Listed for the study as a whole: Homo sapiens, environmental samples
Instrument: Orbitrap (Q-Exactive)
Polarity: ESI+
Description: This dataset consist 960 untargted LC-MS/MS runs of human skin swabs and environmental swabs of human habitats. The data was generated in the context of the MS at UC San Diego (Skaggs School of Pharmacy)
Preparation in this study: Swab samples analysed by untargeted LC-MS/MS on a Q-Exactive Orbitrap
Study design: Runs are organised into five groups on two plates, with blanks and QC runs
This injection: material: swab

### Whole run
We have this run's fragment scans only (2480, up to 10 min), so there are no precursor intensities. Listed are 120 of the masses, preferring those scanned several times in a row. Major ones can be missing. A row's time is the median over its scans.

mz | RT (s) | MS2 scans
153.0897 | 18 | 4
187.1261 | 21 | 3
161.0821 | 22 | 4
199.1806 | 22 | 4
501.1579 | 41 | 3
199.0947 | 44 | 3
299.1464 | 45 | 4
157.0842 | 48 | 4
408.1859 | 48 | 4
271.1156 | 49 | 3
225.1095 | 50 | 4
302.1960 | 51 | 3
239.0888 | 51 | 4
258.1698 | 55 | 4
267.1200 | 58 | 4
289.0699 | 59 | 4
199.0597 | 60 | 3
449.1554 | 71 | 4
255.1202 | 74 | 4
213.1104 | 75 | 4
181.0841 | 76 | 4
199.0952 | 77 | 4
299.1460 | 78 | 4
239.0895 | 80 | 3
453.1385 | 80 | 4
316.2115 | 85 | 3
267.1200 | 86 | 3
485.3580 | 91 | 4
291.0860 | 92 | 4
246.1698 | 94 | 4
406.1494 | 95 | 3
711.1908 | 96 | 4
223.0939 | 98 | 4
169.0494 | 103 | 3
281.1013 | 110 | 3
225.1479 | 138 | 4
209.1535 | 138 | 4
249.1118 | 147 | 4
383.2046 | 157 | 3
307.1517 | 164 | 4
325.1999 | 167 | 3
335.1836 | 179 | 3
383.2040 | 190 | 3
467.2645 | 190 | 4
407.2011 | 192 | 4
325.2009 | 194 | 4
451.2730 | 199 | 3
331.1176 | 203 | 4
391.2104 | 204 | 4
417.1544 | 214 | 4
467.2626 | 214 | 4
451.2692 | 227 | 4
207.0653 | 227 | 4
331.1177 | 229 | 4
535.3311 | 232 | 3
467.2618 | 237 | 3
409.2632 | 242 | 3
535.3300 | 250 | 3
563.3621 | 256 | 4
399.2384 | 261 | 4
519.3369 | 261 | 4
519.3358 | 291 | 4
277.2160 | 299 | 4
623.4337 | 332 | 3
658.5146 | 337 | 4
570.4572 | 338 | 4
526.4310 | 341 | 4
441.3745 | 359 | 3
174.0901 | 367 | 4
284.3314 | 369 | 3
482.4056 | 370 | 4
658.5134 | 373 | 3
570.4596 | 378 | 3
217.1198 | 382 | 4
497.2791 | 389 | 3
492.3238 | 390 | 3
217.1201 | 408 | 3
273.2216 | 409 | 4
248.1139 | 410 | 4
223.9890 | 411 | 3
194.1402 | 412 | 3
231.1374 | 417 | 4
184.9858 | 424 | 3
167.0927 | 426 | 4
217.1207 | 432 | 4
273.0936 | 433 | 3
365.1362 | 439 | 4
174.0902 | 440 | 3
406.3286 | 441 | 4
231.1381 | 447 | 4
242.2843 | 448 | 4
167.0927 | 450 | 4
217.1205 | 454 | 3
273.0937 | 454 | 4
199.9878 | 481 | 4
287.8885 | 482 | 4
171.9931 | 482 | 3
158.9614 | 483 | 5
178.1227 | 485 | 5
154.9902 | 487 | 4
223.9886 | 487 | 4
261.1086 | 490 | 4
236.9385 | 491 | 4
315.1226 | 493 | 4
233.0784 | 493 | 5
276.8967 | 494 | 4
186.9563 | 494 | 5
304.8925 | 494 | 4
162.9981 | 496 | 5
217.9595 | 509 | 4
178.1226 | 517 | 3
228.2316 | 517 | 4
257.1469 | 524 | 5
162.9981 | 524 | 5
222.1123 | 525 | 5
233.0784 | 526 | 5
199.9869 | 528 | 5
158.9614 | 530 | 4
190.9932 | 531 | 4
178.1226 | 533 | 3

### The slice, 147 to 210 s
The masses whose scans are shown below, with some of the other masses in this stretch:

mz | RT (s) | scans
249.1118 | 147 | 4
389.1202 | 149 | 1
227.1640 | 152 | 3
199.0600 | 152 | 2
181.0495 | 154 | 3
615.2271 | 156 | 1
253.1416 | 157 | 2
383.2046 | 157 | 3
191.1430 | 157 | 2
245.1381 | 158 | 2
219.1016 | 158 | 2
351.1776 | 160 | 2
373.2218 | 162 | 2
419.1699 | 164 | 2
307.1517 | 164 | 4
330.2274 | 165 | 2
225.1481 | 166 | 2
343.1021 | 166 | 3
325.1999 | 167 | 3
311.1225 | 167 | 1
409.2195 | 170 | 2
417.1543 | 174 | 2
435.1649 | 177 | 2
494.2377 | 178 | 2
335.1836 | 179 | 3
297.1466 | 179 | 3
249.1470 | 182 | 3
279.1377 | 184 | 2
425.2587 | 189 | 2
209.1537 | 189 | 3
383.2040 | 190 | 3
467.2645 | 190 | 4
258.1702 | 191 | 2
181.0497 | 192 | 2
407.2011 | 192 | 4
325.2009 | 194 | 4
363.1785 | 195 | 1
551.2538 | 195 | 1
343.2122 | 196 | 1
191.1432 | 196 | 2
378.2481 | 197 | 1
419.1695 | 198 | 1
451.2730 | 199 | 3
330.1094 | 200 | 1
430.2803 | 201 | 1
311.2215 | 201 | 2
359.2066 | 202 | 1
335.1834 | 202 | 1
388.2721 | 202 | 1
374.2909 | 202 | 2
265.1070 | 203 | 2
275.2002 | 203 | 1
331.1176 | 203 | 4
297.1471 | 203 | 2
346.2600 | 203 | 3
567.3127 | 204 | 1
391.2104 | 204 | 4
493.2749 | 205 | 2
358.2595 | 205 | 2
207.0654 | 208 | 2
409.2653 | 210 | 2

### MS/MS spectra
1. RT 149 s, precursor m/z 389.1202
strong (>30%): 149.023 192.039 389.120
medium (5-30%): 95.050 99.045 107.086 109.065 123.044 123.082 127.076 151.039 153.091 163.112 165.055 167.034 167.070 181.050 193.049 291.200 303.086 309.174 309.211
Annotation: Tentative composition C18H22NaO8+.
Assigned peaks:
- 95.050 = C6H7O+
- 99.045 = C5H7O2+
- 107.086 = C8H11+
- 109.065 = C7H9O+
- 123.044 = C7H7O2+
- 127.076 = C7H11O2+
- 149.023 = C8H5O3+
- 151.039 = C8H7O3+
- 163.112 = C11H15O+
- 165.055 = C9H9O3+
- 167.034 = C8H7O4+
- 167.070 = C9H11O3+
- 181.050 = C9H9O4+
- 192.039 = C8H9NaO4+•
- 193.049 = C10H9O4+
- 303.086 = C16H15O6+
- 389.120 = C18H22NaO8+ (precursor)

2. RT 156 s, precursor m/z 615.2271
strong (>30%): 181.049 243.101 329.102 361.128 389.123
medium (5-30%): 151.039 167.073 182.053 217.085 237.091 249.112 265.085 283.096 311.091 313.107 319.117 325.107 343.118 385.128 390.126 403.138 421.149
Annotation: C28H39O15+; most likely C28H38O15 as [M+H]+. No structure assigned.
Assigned peaks:
- 151.039 = C8H7O3+
- 181.049 = C9H9O4+
- 217.085 = C13H13O3+
- 237.091 = C16H13O2+
- 243.101 = C15H15O3+
- 249.112 = C14H17O4+
- 265.085 = C17H13O3+
- 283.096 = C17H15O4+
- 311.091 = C18H15O5+
- 313.107 = C18H17O5+
- 319.117 = C17H19O6+
- 325.107 = C19H17O5+
- 329.102 = C18H17O6+
- 343.118 = C19H19O6+
- 361.128 = C19H21O7+
- 389.123 = C20H21O8+
- 403.138 = C21H23O8+
- 421.149 = C21H25O9+

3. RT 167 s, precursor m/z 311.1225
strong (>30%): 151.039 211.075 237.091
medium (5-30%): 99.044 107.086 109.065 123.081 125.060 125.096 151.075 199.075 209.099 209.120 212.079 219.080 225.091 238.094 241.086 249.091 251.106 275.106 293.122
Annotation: By mass alone: 125.060 C7H9O2+, 109.065 C7H9O+, 107.086 C8H11+, 99.044 C5H7O2+. No formula scored well. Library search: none.

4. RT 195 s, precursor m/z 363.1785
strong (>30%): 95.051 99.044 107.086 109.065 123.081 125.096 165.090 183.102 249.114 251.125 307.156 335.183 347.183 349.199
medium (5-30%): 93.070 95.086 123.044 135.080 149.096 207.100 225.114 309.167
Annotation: Tentative composition C18H28NaO6+. This ion alone may not settle the call.
Assigned peaks:
- 93.070 = C7H9+
- 95.086 = C7H11+
- 99.044 = C5H7O2+
- 107.086 = C8H11+
- 109.065 = C7H9O+
- 123.044 = C7H7O2+
- 165.090 = C8H14NaO2+
- 183.102 = C10H15O3+
- 207.100 = C10H16NaO3+
- 251.125 = C12H20NaO4+
- 309.167 = C15H26NaO5+ (C3H2O lost)
- 335.183 = C17H28NaO5+ (CO lost)

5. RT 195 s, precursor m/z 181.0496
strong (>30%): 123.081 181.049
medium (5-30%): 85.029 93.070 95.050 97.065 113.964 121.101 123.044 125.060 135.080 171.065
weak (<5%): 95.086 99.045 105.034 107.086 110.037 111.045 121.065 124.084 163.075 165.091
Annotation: The ion is C9H9O4+.

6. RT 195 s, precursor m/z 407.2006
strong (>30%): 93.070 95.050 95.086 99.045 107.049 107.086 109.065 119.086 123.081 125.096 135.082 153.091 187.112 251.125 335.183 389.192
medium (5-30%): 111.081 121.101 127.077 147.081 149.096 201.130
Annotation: By mass alone: 119.086 C9H11+, 111.081 C7H11O+, 109.065 C7H9O+, 107.086 C8H11+, 107.049 C7H7O+, 99.045 C5H7O2+, 95.086 C7H11+, 95.050 C6H7O+, 93.070 C7H9+. Formula candidates: C17H31N2O9+ 0.28. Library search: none.

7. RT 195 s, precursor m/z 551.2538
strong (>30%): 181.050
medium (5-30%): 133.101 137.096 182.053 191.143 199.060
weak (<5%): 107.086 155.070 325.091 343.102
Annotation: By mass alone: 137.096 C9H13O+. No formula scored well. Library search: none.

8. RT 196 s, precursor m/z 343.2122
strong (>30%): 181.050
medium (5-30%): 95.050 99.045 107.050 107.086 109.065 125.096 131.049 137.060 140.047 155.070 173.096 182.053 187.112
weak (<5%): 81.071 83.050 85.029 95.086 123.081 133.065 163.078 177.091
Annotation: C18H31O6+; most likely C18H30O6 as [M+H]+. No structure assigned. A better scan would help confirm this.
Assigned peaks:
- 81.071 = C6H9+
- 83.050 = C5H7O+
- 85.029 = C4H5O2+
- 95.050 = C6H7O+
- 95.086 = C7H11+
- 99.045 = C5H7O2+
- 107.050 = C7H7O+
- 107.086 = C8H11+
- 109.065 = C7H9O+
- 131.049 = C9H7O+
- 133.065 = C9H9O+
- 137.060 = C8H9O2+
- 155.070 = C8H11O3+
- 173.096 = C12H13O+
- 177.091 = C11H13O2+
- 181.050 = C9H9O4+
- 187.112 = C13H15O+

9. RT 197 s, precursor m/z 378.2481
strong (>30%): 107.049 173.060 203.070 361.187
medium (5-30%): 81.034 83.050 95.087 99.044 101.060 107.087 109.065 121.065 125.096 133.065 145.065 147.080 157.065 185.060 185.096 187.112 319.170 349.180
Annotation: C18H36NO7+; most likely C18H32O7 as [M+NH4]+. No structure assigned. A better scan would help confirm this.
Assigned peaks:
- 81.034 = C5H5O+
- 83.050 = C5H7O+
- 99.044 = C5H7O2+
- 101.060 = C5H9O2+
- 107.049 = C7H7O+
- 109.065 = C7H9O+
- 121.065 = C8H9O+
- 133.065 = C9H9O+
- 145.065 = C10H9O+
- 147.080 = C10H11O+
- 157.065 = C11H9O+
- 173.060 = C11H9O2+
- 185.060 = C12H9O2+
- 185.096 = C13H13O+
- 187.112 = C13H15O+
- 203.070 = C12H11O3+

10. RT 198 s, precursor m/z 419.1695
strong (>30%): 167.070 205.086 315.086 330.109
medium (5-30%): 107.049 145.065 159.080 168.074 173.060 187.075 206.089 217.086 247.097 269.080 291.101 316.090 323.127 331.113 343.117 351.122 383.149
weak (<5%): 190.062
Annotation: Likely syringaresinol, COc1cc(C2OCC3C(c4cc(OC)c(O)c(OC)c4)OCC23)cc(OC)c1O or a close isomer (C22H26O8, [M+H]+).
Assigned peaks:
- 107.049 = C7H7O+
- 145.065 = C10H9O+
- 159.080 = C11H11O+
- 167.070 = C9H11O3+
- 173.060 = C11H9O2+
- 187.075 = C12H11O2+
- 205.086 = C12H13O3+
- 217.086 = C13H13O3+
- 247.097 = C14H15O4+
- 269.080 = C16H13O4+
- 291.101 = C19H15O3+
- 315.086 = C17H15O6+
- 323.127 = C20H19O4+
- 330.109 = C18H18O6+•
- 343.117 = C19H19O6+ (C3H8O2 lost)
- 351.122 = C21H19O5+
- 383.149 = C22H23O6+ (2 H2O lost)
Possible structures for C22H26O8 [M+H]+ (probability):
- syringaresinol, COc1cc(C2OCC3C(c4cc(OC)c(O)c(OC)c4)OCC23)cc(OC)c1O (0.34)
- not listed (0.66)

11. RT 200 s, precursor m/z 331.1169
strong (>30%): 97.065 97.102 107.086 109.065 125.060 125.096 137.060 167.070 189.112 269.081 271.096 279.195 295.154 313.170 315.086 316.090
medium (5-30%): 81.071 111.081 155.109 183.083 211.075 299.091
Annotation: Mass differences fit CH4O to 299.091, C2H4O2 to 271.096. Formula candidates: C18H19O6+ 0.67. The first would be C18H18O6 as [M+H]+. If C18H19O6+: assigned product ions: 315.086 C17H15O6+, 299.091 C17H15O5+, 271.096 C16H15O4+, 269.081 C16H13O4+, 211.075 C14H11O2+, 167.070 C9H11O3+, 137.060 C8H9O2+, 125.060 C7H9O2+, 111.081 C7H11O+, 109.065 C7H9O+, 107.086 C8H11+, 97.102 C7H13+, 97.065 C6H9O+, 81.071 C6H9+. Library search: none.

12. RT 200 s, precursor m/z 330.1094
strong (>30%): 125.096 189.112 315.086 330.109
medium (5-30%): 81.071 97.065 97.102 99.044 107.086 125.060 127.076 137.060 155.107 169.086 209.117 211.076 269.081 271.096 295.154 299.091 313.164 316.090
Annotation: By mass alone: 155.107 C9H15O2+, 127.076 C7H11O2+, 125.060 C7H9O2+, 107.086 C8H11+, 99.044 C5H7O2+, 97.102 C7H13+, 97.065 C6H9O+. Formula candidates: C14H21NO6P+ 0.44. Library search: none.

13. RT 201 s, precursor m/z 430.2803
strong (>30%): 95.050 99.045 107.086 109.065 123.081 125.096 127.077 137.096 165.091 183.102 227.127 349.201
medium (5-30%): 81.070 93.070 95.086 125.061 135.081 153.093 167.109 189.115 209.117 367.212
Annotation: The ion is C22H40NO7+. A better scan would help confirm this.
Assigned peaks:
- 81.070 = C6H9+
- 93.070 = C7H9+
- 95.050 = C6H7O+
- 95.086 = C7H11+
- 99.045 = C5H7O2+
- 107.086 = C8H11+
- 109.065 = C7H9O+
- 137.096 = C9H13O+
- 165.091 = C10H13O2+
- 183.102 = C10H15O3+
- 189.115 = C12H15NO+•
- 209.117 = C12H17O3+
- 227.127 = C12H19O4+
- 349.201 = C20H29O5+
- 367.212 = C20H31O6+

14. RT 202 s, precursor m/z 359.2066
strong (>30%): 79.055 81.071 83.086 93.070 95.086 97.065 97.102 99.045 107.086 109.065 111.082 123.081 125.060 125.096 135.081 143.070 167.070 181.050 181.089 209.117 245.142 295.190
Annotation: Tentative composition C18H31O7+. This ion alone may not settle the call.
Assigned peaks:
- 79.055 = C6H7+
- 81.071 = C6H9+
- 83.086 = C6H11+
- 93.070 = C7H9+
- 95.086 = C7H11+
- 97.065 = C6H9O+
- 97.102 = C7H13+
- 99.045 = C5H7O2+
- 107.086 = C8H11+
- 109.065 = C7H9O+
- 125.060 = C7H9O2+
- 143.070 = C7H11O3+
- 167.070 = C9H11O3+
- 181.050 = C9H9O4+
- 209.117 = C12H17O3+
- 295.190 = C17H27O4+ (CH2O2 + H2O lost)

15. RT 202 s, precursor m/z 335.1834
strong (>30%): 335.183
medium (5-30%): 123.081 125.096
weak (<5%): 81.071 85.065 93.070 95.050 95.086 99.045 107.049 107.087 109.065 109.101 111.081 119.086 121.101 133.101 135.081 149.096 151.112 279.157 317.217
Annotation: Tentative composition C17H28NaO5+. A better scan would help confirm this.
Assigned peaks:
- 81.071 = C6H9+
- 85.065 = C5H9O+
- 93.070 = C7H9+
- 95.050 = C6H7O+
- 95.086 = C7H11+
- 99.045 = C5H7O2+
- 107.049 = C7H7O+
- 109.065 = C7H9O+
- 109.101 = C8H13+
- 111.081 = C7H11O+
- 119.086 = C9H11+
- 151.112 = C10H15O+
- 279.157 = C14H24NaO4+ (C3H4O lost)
- 335.183 = C17H28NaO5+ (precursor)

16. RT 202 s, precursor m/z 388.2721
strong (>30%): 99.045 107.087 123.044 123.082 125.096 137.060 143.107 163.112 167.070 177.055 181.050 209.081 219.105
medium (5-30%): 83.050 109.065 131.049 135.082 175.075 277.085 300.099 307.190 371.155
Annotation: By mass alone: 163.112 C11H15O+, 143.107 C8H15O2+, 123.044 C7H7O2+, 109.065 C7H9O+, 99.045 C5H7O2+, 83.050 C5H7O+. No formula scored well. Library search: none.

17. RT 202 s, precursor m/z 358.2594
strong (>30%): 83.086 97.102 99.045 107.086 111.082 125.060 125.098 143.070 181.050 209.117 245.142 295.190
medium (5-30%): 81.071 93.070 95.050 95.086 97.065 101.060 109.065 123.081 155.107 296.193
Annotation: Tentative composition C19H36NO5+. A better scan would help confirm this.
Assigned peaks:
- 81.071 = C6H9+
- 83.086 = C6H11+
- 93.070 = C7H9+
- 95.050 = C6H7O+
- 95.086 = C7H11+
- 97.065 = C6H9O+
- 97.102 = C7H13+
- 99.045 = C5H7O2+
- 101.060 = C5H9O2+
- 107.086 = C8H11+
- 109.065 = C7H9O+
- 125.060 = C7H9O2+
- 143.070 = C7H11O3+
- 155.107 = C9H15O2+
- 181.050 = C9H9O4+
- 295.190 = C17H27O4+

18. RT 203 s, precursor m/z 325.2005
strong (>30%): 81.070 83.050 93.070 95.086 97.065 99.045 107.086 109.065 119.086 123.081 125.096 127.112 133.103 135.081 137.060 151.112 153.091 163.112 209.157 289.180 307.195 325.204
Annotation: Mass differences fit 2 H2O to 289.180. Formula candidates: C18H29O5+ 0.75. If C18H29O5+: assigned product ions: 289.180 C18H25O3+, 163.112 C11H15O+, 151.112 C10H15O+, 137.060 C8H9O2+, 127.112 C8H15O+, 119.086 C9H11+, 109.065 C7H9O+, 107.086 C8H11+, 99.045 C5H7O2+, 97.065 C6H9O+, 95.086 C7H11+, 93.070 C7H9+, 83.050 C5H7O+, 81.070 C6H9+. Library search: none.

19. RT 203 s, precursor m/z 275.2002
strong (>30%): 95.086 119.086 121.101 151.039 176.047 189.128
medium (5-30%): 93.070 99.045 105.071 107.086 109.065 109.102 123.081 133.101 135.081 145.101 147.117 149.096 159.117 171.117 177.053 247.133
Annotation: The ion is C18H27O2+.
Assigned peaks:
- 93.070 = C7H9+
- 95.086 = C7H11+
- 99.045 = C5H7O2+
- 107.086 = C8H11+
- 109.065 = C7H9O+
- 109.102 = C8H13+
- 119.086 = C9H11+
- 145.101 = C11H13+
- 147.117 = C11H15+
- 159.117 = C12H15+
- 171.117 = C13H15+
- 189.128 = C13H17O+ (C5H10O lost)

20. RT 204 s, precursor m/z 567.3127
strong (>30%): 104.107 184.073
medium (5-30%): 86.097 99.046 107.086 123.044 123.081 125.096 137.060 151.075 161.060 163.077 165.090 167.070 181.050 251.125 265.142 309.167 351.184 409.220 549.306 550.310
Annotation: By mass alone: 123.044 C7H7O2+, 107.086 C8H11+, 104.107 C5H14NO+, 86.097 C5H12N+. Commonly read as 104.107 (choline), though other structures fit. No formula scored well. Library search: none.

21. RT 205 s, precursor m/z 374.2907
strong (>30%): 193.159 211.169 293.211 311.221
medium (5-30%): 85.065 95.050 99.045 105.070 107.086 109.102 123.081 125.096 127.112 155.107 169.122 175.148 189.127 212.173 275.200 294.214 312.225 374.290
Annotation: Tentative composition C20H40NO5+. A better scan would help confirm this.
Assigned peaks:
- 85.065 = C5H9O+
- 95.050 = C6H7O+
- 99.045 = C5H7O2+
- 105.070 = C8H9+
- 107.086 = C8H11+
- 109.102 = C8H13+
- 127.112 = C8H15O+
- 155.107 = C9H15O2+
- 169.122 = C10H17O2+
- 175.148 = C13H19+
- 189.127 = C13H17O+
- 193.159 = C13H21O+
- 211.169 = C13H23O2+
- 275.200 = C18H27O2+
- 293.211 = C18H29O3+
- 311.221 = C18H31O4+
- 374.290 = C20H40NO5+ (precursor)

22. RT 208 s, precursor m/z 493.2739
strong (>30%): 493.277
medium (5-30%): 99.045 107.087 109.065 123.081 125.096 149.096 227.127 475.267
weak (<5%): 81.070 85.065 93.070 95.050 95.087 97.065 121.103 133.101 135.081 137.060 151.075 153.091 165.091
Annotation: By mass alone: 137.060 C8H9O2+, 109.065 C7H9O+, 99.045 C5H7O2+, 97.065 C6H9O+, 95.050 C6H7O+, 93.070 C7H9+, 85.065 C5H9O+, 81.070 C6H9+. Formula candidates: C22H41N2O10+ 0.26. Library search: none.

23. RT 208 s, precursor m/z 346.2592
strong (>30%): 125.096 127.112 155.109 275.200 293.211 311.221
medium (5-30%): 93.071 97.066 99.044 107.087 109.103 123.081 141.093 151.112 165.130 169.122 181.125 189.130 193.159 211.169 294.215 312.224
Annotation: C18H36NO5+; most likely C18H32O5 as [M+NH4]+. No structure assigned.
Assigned peaks:
- 99.044 = C5H7O2+
- 127.112 = C8H15O+
- 151.112 = C10H15O+
- 169.122 = C10H17O2+
- 211.169 = C13H23O2+
- 275.200 = C18H27O2+
- 293.211 = C18H29O3+ (2 H2O + NH3 lost)
- 311.221 = C18H31O4+ (H2O + NH3 lost)

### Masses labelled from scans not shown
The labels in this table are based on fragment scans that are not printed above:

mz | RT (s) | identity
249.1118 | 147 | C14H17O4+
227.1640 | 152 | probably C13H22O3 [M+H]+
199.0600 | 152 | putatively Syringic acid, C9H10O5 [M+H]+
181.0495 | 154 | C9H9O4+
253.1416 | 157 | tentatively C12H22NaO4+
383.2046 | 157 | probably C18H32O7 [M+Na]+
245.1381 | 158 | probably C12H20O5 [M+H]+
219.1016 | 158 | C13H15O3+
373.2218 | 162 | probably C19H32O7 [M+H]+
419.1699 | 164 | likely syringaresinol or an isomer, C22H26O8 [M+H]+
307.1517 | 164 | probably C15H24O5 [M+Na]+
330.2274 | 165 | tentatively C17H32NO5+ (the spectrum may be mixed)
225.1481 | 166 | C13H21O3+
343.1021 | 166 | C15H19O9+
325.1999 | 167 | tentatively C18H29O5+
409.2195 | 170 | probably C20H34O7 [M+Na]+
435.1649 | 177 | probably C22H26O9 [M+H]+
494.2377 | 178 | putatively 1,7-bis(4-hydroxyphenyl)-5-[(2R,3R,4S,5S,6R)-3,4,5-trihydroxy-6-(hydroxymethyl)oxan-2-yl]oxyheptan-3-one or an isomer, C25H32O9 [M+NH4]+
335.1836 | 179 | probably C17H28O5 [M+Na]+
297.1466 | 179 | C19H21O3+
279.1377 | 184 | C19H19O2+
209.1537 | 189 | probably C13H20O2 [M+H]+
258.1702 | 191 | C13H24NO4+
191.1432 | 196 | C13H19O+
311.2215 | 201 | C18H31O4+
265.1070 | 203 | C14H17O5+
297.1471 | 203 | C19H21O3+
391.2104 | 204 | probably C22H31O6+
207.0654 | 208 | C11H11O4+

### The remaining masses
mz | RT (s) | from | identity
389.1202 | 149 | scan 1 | tentatively C18H22NaO8+
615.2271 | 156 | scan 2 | probably C28H38O15 [M+H]+
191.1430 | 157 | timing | probably [M+H-2H2O]+ of the molecule that gives 227.1640 (C13H22O3)
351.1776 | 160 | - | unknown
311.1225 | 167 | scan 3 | unknown
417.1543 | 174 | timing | probably [M+H-H2O]+ of the molecule that gives 435.1649 (C22H26O9)
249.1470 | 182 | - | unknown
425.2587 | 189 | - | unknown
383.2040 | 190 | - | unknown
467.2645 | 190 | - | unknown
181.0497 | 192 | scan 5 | probably C9H9O4+
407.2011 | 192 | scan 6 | unknown
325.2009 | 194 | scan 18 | unknown
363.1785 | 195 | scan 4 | tentatively C18H28NaO6+
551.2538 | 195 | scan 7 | unknown
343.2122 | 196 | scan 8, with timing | probably [M+H-H2O]+ of the molecule that gives 378.2481 (C18H32O7)
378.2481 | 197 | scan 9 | probably C18H32O7 [M+NH4]+
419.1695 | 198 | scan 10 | likely syringaresinol or an isomer, C22H26O8 [M+H]+
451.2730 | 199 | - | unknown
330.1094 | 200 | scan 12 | unknown
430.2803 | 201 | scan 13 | probably C22H40NO7+
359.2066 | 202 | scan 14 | tentatively C18H31O7+
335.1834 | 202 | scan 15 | tentatively C17H28NaO5+
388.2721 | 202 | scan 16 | unknown
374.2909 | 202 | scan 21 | tentatively C20H40NO5+
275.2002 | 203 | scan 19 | C18H27O2+
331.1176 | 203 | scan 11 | unknown
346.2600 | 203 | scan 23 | probably C18H32O5 [M+NH4]+
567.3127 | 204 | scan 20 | unknown
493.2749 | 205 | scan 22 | unknown
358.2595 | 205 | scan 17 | tentatively C19H36NO5+
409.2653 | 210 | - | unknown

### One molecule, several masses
- At 152 s, 2 masses probably come from one molecule, C13H22O3: 227.1640 [M+H]+ and 191.1430 [M+H-2H2O]+.
- At 177 s, 2 masses probably come from one molecule, C22H26O9: 435.1649 [M+H]+ and 417.1543 [M+H-H2O]+.
- At 197 s, 2 masses probably come from one molecule, C18H32O7: 378.2481 [M+NH4]+ and 343.2122 [M+H-H2O]+.